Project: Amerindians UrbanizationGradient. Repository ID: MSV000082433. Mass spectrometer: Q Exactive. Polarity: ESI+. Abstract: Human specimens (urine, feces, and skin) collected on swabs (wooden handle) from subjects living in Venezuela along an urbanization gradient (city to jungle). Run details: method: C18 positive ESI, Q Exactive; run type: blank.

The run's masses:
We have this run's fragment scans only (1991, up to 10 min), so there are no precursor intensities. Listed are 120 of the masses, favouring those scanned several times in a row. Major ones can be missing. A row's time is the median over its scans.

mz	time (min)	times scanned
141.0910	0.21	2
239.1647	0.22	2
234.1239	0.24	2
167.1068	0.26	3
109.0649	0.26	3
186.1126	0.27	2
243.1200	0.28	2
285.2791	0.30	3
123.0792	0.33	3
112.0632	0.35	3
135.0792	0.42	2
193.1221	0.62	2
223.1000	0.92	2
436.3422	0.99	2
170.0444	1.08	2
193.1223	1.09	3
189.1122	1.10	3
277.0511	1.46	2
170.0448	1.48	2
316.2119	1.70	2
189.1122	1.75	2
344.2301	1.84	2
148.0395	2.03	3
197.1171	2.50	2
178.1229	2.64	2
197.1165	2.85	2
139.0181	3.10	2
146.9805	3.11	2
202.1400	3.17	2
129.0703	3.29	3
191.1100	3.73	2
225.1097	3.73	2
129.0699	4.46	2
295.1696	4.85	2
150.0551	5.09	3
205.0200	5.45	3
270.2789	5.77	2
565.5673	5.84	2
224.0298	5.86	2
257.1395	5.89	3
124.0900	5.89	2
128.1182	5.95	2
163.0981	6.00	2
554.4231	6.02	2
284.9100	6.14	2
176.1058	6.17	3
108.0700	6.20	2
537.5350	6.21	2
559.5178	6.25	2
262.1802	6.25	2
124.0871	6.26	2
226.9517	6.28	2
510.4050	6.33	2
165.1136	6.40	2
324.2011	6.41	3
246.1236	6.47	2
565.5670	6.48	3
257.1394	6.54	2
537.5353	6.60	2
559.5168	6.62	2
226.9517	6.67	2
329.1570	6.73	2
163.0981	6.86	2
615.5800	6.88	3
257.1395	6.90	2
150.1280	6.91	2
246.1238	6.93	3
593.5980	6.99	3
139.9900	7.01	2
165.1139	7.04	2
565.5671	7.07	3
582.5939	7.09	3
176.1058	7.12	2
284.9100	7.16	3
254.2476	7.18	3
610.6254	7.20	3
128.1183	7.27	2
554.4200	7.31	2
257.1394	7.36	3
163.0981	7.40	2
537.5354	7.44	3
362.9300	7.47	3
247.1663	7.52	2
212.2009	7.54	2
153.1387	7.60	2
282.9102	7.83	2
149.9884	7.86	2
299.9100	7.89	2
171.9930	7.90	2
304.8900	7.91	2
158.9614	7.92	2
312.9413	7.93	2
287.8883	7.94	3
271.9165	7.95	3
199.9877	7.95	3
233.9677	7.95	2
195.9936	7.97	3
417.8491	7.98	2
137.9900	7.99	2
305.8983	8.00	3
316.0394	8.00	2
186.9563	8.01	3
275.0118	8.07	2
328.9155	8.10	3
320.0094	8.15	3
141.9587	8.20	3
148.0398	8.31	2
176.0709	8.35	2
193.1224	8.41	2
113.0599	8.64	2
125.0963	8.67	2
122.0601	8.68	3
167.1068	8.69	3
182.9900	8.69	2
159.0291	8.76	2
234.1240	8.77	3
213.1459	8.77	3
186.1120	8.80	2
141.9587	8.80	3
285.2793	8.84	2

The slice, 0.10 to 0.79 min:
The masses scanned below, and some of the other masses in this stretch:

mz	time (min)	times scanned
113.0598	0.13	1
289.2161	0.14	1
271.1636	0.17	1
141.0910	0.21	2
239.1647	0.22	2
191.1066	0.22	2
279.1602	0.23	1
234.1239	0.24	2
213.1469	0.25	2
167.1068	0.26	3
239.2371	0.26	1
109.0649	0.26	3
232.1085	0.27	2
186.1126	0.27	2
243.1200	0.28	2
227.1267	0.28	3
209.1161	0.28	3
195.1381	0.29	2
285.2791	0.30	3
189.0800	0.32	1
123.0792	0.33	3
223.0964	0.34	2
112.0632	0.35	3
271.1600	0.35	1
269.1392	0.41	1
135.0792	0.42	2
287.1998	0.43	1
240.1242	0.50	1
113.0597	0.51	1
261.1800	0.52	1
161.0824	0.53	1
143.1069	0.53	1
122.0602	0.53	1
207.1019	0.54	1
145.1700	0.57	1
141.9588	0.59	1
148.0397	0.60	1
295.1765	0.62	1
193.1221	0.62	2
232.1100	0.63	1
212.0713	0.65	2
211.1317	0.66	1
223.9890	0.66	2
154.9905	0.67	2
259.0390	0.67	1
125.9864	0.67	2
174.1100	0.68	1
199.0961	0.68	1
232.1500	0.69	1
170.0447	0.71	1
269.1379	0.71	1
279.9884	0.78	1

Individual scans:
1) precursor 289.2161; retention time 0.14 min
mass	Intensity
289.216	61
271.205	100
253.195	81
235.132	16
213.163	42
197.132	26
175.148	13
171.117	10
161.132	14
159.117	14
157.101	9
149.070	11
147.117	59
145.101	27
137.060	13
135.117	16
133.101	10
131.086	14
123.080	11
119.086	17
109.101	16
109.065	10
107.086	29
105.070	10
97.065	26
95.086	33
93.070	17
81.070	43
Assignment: Ion C19H29O2+, likely [M+H]+ of C19H28O2; structure open. Estimated probability 0.88. Class: Steroids and steroid derivatives.
Ranked candidates for C19H28O2 [M+H]+: Dehydroepiandrosterone, CC12CCC3C(CC=C4CC(O)CCC43C)C1CCC2=O: 0.12 | CC12CCC3C(CCC4=CCC(O)CC43C)C1CCC2=O: 0.07 | none of these: 0.81
Assigned peaks: m/z 289.216 C19H29O2+ precursor | m/z 271.205 C19H27O+ (H2O lost) | m/z 253.195 C19H25+ (2 H2O lost) | m/z 213.163 C16H21+ (C3H8O2 lost) | m/z 175.148 C13H19+ (C6H10O2 lost) | m/z 171.117 C13H15+ (C6H14O2 lost) | m/z 161.132 C12H17+ (C7H12O2 lost) | m/z 159.117 C12H15+ (C7H14O2 lost) | m/z 157.101 C12H13+ (C7H16O2 lost) | m/z 147.117 C11H15+ (C8H14O2 lost) | m/z 145.101 C11H13+ (C8H16O2 lost) | m/z 137.060 C8H9O2+ (C11H20 lost) | m/z 135.117 C10H15+ (C9H14O2 lost) | m/z 133.101 C10H13+ (C9H16O2 lost) | m/z 131.086 C10H11+ (C9H18O2 lost) | m/z 123.080 C8H11O+ (C11H18O lost) | m/z 119.086 C9H11+ (C10H18O2 lost) | m/z 109.101 C8H13+ (C11H16O2 lost) | m/z 109.065 C7H9O+ (C12H20O lost) | m/z 107.086 C8H11+ (C11H18O2 lost) | m/z 105.070 C8H9+ (C11H20O2 lost) | m/z 97.065 C6H9O+ (C13H20O lost) | m/z 95.086 C7H11+ (C12H18O2 lost) | m/z 93.070 C7H9+ (C12H20O2 lost) | m/z 81.070 C6H9+

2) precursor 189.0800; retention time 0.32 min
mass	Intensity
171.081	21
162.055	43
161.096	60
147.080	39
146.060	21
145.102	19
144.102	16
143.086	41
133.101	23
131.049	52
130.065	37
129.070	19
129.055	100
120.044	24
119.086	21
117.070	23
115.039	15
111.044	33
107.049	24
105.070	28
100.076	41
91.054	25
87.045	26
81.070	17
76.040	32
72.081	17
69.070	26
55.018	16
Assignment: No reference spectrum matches. No formula scored well. Small ions: 144.102 C7H14NO2+, 143.086 C11H11+, 130.065 C9H8N+, 129.070 C10H9+, 119.086 C9H11+, 117.070 C9H9+, 100.076 C5H10NO+, 81.070 C6H9+, 72.081 C4H10N+, 69.070 C5H9+, 55.018 C3H3O+. Often a marker: 130.065 (indole methylene); isomers are possible.

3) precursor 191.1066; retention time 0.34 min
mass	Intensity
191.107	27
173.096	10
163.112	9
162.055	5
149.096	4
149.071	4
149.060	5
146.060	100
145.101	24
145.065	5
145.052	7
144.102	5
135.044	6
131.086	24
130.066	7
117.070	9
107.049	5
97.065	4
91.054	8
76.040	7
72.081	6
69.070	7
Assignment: The ion is C12H15O2+. Some main peaks are unassigned, so the spectrum may be mixed.

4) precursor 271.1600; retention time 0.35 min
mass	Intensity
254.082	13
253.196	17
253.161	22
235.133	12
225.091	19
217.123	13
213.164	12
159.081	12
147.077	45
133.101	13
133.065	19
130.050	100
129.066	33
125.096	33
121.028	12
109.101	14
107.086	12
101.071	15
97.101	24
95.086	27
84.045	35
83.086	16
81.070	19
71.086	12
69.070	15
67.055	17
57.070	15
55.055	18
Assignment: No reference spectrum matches. No formula scored well. Small ions: 101.071 C4H9N2O+, 84.045 C4H6NO+, 71.086 C5H11+, 69.070 C5H9+, 67.055 C5H7+, 57.070 C4H9+, 55.055 C4H7+. Often a marker: 84.045 (glutamate or glutamine fragment); isomers are possible.

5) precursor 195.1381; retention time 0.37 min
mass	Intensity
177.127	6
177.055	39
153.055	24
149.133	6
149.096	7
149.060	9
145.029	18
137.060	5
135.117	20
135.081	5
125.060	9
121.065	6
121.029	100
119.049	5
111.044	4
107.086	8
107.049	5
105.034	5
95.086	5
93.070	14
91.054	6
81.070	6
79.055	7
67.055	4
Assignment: The ion is C12H19O2+. Some main peaks are unassigned, so the spectrum may be mixed.

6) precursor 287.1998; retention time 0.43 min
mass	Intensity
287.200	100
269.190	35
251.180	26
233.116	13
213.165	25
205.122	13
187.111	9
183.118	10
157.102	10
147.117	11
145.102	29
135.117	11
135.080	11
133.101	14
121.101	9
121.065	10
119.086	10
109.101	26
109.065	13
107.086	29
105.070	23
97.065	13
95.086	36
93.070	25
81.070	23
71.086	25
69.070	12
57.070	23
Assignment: Tentative composition C19H27O2+. Estimated probability 0.80.
Assigned peaks: m/z 287.200 C19H27O2+ precursor | m/z 269.190 C19H25O+ (H2O lost) | m/z 251.180 C19H23+ (2 H2O lost) | m/z 205.122 C13H17O2+ (C6H10 lost) | m/z 187.111 C13H15O+ (C6H12O lost) | m/z 183.118 C14H15+ (C5H12O2 lost) | m/z 157.102 C12H13+ (C7H14O2 lost) | m/z 147.117 C11H15+ (C8H12O2 lost) | m/z 145.102 C11H13+ (C8H14O2 lost) | m/z 135.117 C10H15+ (C9H12O2 lost) | m/z 135.080 C9H11O+ (C10H16O lost) | m/z 133.101 C10H13+ (C9H14O2 lost) | m/z 121.101 C9H13+ (C10H14O2 lost) | m/z 121.065 C8H9O+ (C11H18O lost) | m/z 119.086 C9H11+ (C10H16O2 lost) | m/z 109.101 C8H13+ (C11H14O2 lost) | m/z 109.065 C7H9O+ (C12H18O lost) | m/z 107.086 C8H11+ (C11H16O2 lost) | m/z 105.070 C8H9+ (C11H18O2 lost) | m/z 97.065 C6H9O+ (C13H18O lost) | m/z 95.086 C7H11+ (C12H16O2 lost) | m/z 93.070 C7H9+ (C12H18O2 lost) | m/z 81.070 C6H9+ | m/z 71.086 C5H11+ | m/z 69.070 C5H9+ | m/z 57.070 C4H9+

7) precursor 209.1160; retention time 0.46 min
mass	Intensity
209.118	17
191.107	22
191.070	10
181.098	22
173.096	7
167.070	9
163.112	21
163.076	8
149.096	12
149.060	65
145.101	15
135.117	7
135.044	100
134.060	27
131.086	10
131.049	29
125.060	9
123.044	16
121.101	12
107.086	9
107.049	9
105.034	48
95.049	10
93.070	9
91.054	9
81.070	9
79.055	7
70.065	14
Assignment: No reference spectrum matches. No formula scored well. Small ions: 163.112 C11H15O+, 149.096 C10H13O+, 145.101 C11H13+, 135.117 C10H15+, 131.086 C10H11+, 125.060 C7H9O2+, 123.044 C7H7O2+, 121.101 C9H13+, 107.086 C8H11+, 107.049 C7H7O+, 95.049 C6H7O+, 93.070 C7H9+, 91.054 C7H7+, 81.070 C6H9+, 79.055 C6H7+, 70.065 C4H8N+.

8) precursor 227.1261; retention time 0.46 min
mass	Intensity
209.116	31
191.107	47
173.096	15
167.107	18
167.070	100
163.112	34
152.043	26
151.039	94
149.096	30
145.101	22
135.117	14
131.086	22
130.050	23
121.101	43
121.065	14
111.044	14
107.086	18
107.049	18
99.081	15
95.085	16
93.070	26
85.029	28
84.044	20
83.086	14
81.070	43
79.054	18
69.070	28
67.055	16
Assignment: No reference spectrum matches. No formula scored well. Losses from the precursor: H2O to 209.116. Small ions: 149.096 C10H13O+, 135.117 C10H15+, 121.101 C9H13+, 121.065 C8H9O+, 111.044 C6H7O2+, 107.086 C8H11+, 107.049 C7H7O+, 99.081 C6H11O+, 95.085 C7H11+, 93.070 C7H9+, 85.029 C4H5O2+, 83.086 C6H11+, 81.070 C6H9+, 79.054 C6H7+, 69.070 C5H9+.

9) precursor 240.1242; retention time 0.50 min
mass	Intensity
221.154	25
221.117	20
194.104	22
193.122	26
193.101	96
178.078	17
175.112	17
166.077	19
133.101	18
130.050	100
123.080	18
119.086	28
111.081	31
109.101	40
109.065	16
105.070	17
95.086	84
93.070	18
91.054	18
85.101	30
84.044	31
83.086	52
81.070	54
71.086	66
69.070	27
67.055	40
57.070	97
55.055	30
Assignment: Tentative composition C12H18NO4+. This spectrum alone may not be enough to confirm it. Estimated probability 0.63.
Ranked candidates for C12H19NO5 [M+H-H2O]+: 2-[[(E)-hept-2-enoyl]amino]pentanedioic acid, CCCCC=CC(=O)NC(CCC(=O)O)C(=O)O: 0.20 | none of these: 0.80
Assigned peaks: m/z 133.101 C10H13+ (C2H5NO4 lost) | m/z 130.050 C5H8NO3+ (C7H10O lost) | m/z 123.080 C8H11O+ (C4H7NO3 lost) | m/z 119.086 C9H11+ (C3H7NO4 lost) | m/z 111.081 C7H11O+ (C5H7NO3 lost) | m/z 109.101 C8H13+ (C4H5NO4 lost) | m/z 109.065 C7H9O+ (C5H9NO3 lost) | m/z 105.070 C8H9+ (C4H9NO4 lost) | m/z 95.086 C7H11+ (C5H7NO4 lost) | m/z 93.070 C7H9+ (C5H9NO4 lost) | m/z 91.054 C7H7+ (C5H11NO4 lost) | m/z 85.101 C6H13+ (C6H5NO4 lost) | m/z 84.044 C4H6NO+ (C8H12O3 lost) | m/z 83.086 C6H11+ (C6H7NO4 lost) | m/z 81.070 C6H9+ (C6H9NO4 lost) | m/z 71.086 C5H11+ (C7H7NO4 lost) | m/z 69.070 C5H9+ (C7H9NO4 lost) | m/z 67.055 C5H7+ (C7H11NO4 lost) | m/z 57.070 C4H9+ (C8H9NO4 lost) | m/z 55.055 C4H7+ (C8H11NO4 lost)

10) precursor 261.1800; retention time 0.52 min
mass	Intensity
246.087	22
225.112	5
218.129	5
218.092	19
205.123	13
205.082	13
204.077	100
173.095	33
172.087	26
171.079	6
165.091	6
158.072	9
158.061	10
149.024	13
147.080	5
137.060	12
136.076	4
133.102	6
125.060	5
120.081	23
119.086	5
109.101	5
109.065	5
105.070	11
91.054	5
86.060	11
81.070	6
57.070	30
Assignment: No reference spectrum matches. No formula scored well. Small ions: 86.060 C4H8NO+, 81.070 C6H9+, 57.070 C4H9+.

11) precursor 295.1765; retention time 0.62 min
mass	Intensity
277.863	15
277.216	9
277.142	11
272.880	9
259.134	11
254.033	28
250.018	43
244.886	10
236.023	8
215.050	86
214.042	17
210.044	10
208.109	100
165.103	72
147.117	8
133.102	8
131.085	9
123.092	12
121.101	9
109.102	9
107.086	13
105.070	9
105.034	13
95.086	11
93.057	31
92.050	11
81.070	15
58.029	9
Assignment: Tentative composition C14H23N4O3+. Another ion of the same compound would help confirm this. Estimated probability 0.68.
Assigned peaks: m/z 277.142 C14H19N3O3+• | m/z 208.109 C10H14N3O2+ (C4H9NO lost) | m/z 165.103 C9H13N2O+ (C5H10N2O2 lost) | m/z 147.117 C11H15+ (C3H8N4O3 lost) | m/z 133.102 C10H13+ (C4H10N4O3 lost) | m/z 131.085 C10H11+ (C4H12N4O3 lost) | m/z 123.092 C7H11N2+ (C7H12N2O3 lost) | m/z 121.101 C9H13+ (C5H10N4O3 lost) | m/z 109.102 C8H13+ (C6H10N4O3 lost) | m/z 107.086 C8H11+ (C6H12N4O3 lost) | m/z 105.070 C8H9+ (C6H14N4O3 lost) | m/z 105.034 C7H5O+ (C7H18N4O2 lost) | m/z 95.086 C7H11+ | m/z 93.057 C6H7N+• | m/z 92.050 C6H6N+ | m/z 81.070 C6H9+ | m/z 58.029 C2H4NO+

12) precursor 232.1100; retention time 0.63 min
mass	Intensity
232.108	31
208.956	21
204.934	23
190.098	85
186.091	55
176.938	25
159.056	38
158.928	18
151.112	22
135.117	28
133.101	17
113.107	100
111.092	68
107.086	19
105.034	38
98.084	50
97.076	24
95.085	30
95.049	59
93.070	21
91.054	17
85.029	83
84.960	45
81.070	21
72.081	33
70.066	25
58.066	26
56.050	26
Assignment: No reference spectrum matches. No formula scored well. Small ions: 151.112 C10H15O+, 135.117 C10H15+, 133.101 C10H13+, 113.107 C6H13N2+, 111.092 C6H11N2+, 107.086 C8H11+, 97.076 C5H9N2+, 95.085 C7H11+, 95.049 C6H7O+, 93.070 C7H9+, 91.054 C7H7+, 85.029 C4H5O2+, 81.070 C6H9+, 72.081 C4H10N+, 70.066 C4H8N+, 58.066 C3H8N+, 56.050 C3H6N+. Often a marker: 91.054 (benzyl or tropylium), 70.066 (proline immonium); isomers are possible.

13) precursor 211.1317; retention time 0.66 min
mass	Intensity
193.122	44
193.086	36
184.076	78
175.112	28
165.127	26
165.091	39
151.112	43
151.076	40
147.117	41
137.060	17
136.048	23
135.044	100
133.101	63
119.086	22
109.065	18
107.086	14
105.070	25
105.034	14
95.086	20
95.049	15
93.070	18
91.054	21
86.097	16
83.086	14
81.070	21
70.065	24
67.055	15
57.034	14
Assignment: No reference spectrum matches. No formula scored well. Losses from the precursor: H2O to 193.122, 2 H2O to 175.112, CH2O2 to 165.127. Small ions: 165.127 C11H17O+, 151.112 C10H15O+, 147.117 C11H15+, 133.101 C10H13+, 119.086 C9H11+, 109.065 C7H9O+, 107.086 C8H11+, 105.070 C8H9+, 95.086 C7H11+, 95.049 C6H7O+, 93.070 C7H9+, 91.054 C7H7+, 86.097 C5H12N+, 83.086 C6H11+, 81.070 C6H9+, 67.055 C5H7+, 57.034 C3H5O+. Often a marker: 91.054 (benzyl or tropylium); isomers are possible.

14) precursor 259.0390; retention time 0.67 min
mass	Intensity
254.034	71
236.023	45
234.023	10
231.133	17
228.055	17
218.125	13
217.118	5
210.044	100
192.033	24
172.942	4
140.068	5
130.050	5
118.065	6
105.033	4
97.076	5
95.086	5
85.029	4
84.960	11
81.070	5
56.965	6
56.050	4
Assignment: Likely metal adduct ion. Estimated probability 0.66.

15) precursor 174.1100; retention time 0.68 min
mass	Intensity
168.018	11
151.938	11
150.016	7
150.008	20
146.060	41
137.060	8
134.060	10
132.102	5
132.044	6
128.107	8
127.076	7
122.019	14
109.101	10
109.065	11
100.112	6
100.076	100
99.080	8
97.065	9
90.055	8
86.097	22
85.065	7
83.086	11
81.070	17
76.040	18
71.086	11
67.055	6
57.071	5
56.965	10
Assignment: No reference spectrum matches. No formula scored well. Small ions: 132.102 C6H14NO2+, 100.076 C5H10NO+.

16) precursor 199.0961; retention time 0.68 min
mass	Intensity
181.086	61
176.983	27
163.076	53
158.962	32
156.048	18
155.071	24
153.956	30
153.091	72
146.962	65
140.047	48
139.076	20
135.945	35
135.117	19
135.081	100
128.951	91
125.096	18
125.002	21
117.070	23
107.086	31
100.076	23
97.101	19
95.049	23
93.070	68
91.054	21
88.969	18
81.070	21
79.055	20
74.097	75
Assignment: Ion C10H15O4+, likely [M+H]+ of C10H14O4; structure open. A better scan would help confirm this. Estimated probability 0.81.
Assigned peaks: m/z 181.086 C10H13O3+ (H2O lost) | m/z 163.076 C10H11O2+ (2 H2O lost) | m/z 155.071 C8H11O3+ (C2H4O lost) | m/z 153.091 C9H13O2+ (CH2O2 lost) | m/z 140.047 C7H8O3+• | m/z 139.076 C8H11O2+ (C2H4O2 lost) | m/z 135.081 C9H11O+ (CH2O2 + H2O lost) | m/z 125.096 C8H13O+ (C2H2O3 lost) | m/z 117.070 C9H9+ | m/z 107.086 C8H11+ (C2H4O4 lost) | m/z 97.101 C7H13+ (C3H2O4 lost) | m/z 95.049 C6H7O+ (C4H8O3 lost) | m/z 93.070 C7H9+ (C3H6O4 lost) | m/z 91.054 C7H7+ (C3H8O4 lost) | m/z 81.070 C6H9+ (C4H6O4 lost) | m/z 79.055 C6H7+ (C4H8O4 lost)

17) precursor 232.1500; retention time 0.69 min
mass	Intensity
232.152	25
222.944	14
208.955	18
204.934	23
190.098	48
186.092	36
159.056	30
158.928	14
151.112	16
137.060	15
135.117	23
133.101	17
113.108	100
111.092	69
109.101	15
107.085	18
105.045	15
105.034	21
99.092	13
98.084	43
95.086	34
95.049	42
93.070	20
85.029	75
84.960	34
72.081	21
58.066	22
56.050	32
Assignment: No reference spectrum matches. No formula scored well. Small ions: 113.108 C6H13N2+, 72.081 C4H10N+, 58.066 C3H8N+, 56.050 C3H6N+.

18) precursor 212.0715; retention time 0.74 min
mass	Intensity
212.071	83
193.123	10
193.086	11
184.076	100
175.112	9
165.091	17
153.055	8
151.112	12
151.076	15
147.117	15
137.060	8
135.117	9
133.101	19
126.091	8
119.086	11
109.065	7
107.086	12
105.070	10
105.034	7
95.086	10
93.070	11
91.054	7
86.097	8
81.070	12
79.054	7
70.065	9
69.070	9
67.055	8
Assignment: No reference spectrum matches. Ranked ion formulas (unconfirmed): C13H10NO2+ 0.08. Losses from the precursor: CO to 184.076. Small ions: 133.101 C10H13+, 91.054 C7H7+, 79.054 C6H7+, 70.065 C4H8N+.

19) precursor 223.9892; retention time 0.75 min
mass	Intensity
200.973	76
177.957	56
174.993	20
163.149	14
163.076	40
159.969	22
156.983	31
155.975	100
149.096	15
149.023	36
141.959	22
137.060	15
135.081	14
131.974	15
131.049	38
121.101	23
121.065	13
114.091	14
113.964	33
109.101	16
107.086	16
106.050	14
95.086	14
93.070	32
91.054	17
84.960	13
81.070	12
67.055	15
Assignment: Likely inorganic or metal-containing ion. A better scan would help confirm this. Estimated probability 0.76.

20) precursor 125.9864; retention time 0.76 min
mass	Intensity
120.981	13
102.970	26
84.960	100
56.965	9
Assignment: Probably not a sample metabolite as such: calcium adduct ion, CaC3H4NO2+. Estimated probability 0.65.

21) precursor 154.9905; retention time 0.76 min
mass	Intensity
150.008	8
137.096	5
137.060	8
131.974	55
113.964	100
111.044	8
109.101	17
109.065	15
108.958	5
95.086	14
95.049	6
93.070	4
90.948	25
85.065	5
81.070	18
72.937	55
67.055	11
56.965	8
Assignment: Likely inorganic or metal-containing ion. Estimated probability 0.80.

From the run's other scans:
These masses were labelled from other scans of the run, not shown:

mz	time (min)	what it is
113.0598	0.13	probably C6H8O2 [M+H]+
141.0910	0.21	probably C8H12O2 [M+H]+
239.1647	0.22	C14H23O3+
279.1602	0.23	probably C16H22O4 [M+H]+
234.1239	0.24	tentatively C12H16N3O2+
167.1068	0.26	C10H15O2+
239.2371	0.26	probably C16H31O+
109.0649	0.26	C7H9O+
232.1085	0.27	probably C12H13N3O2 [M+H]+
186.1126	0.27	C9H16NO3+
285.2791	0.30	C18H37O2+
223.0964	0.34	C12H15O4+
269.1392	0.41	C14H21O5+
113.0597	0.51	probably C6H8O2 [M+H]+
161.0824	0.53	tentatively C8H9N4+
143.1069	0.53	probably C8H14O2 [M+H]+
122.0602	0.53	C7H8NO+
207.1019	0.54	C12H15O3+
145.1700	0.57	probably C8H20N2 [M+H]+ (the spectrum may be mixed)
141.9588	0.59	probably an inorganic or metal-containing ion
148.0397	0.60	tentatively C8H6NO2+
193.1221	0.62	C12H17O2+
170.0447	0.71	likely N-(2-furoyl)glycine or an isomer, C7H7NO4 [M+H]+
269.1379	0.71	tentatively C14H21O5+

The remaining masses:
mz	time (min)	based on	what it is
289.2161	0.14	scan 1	probably C19H28O2 [M+H]+
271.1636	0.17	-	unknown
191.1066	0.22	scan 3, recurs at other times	probably C12H15O2+ (the spectrum may be mixed) (perhaps background, or a peak's tail)
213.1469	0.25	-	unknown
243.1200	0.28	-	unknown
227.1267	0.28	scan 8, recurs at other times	unknown (perhaps background, or a peak's tail)
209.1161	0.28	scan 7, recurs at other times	unknown (perhaps background, or a peak's tail)
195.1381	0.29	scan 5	probably C12H19O2+ (the spectrum may be mixed)
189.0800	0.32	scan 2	unknown
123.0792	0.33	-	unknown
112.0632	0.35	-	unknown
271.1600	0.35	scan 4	unknown
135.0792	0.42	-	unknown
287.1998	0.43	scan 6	tentatively C19H27O2+
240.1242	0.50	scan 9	tentatively C12H18NO4+
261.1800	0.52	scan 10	unknown
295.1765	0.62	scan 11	tentatively C14H23N4O3+
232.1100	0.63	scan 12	unknown
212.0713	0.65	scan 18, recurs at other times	unknown (perhaps background, or a peak's tail)
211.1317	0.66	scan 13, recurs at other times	unknown (perhaps background, or a peak's tail)
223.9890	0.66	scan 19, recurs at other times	probably an inorganic or metal-containing ion (perhaps background, or a peak's tail)
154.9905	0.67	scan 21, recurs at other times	probably an inorganic or metal-containing ion (perhaps background, or a peak's tail)
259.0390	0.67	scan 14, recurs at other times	probably a metal adduct ion (perhaps background, or a peak's tail)
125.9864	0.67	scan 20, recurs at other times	probably a calcium adduct ion (perhaps background, or a peak's tail)
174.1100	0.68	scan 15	unknown
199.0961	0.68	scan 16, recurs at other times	probably C10H14O4 [M+H]+ (perhaps background, or a peak's tail)
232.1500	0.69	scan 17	unknown
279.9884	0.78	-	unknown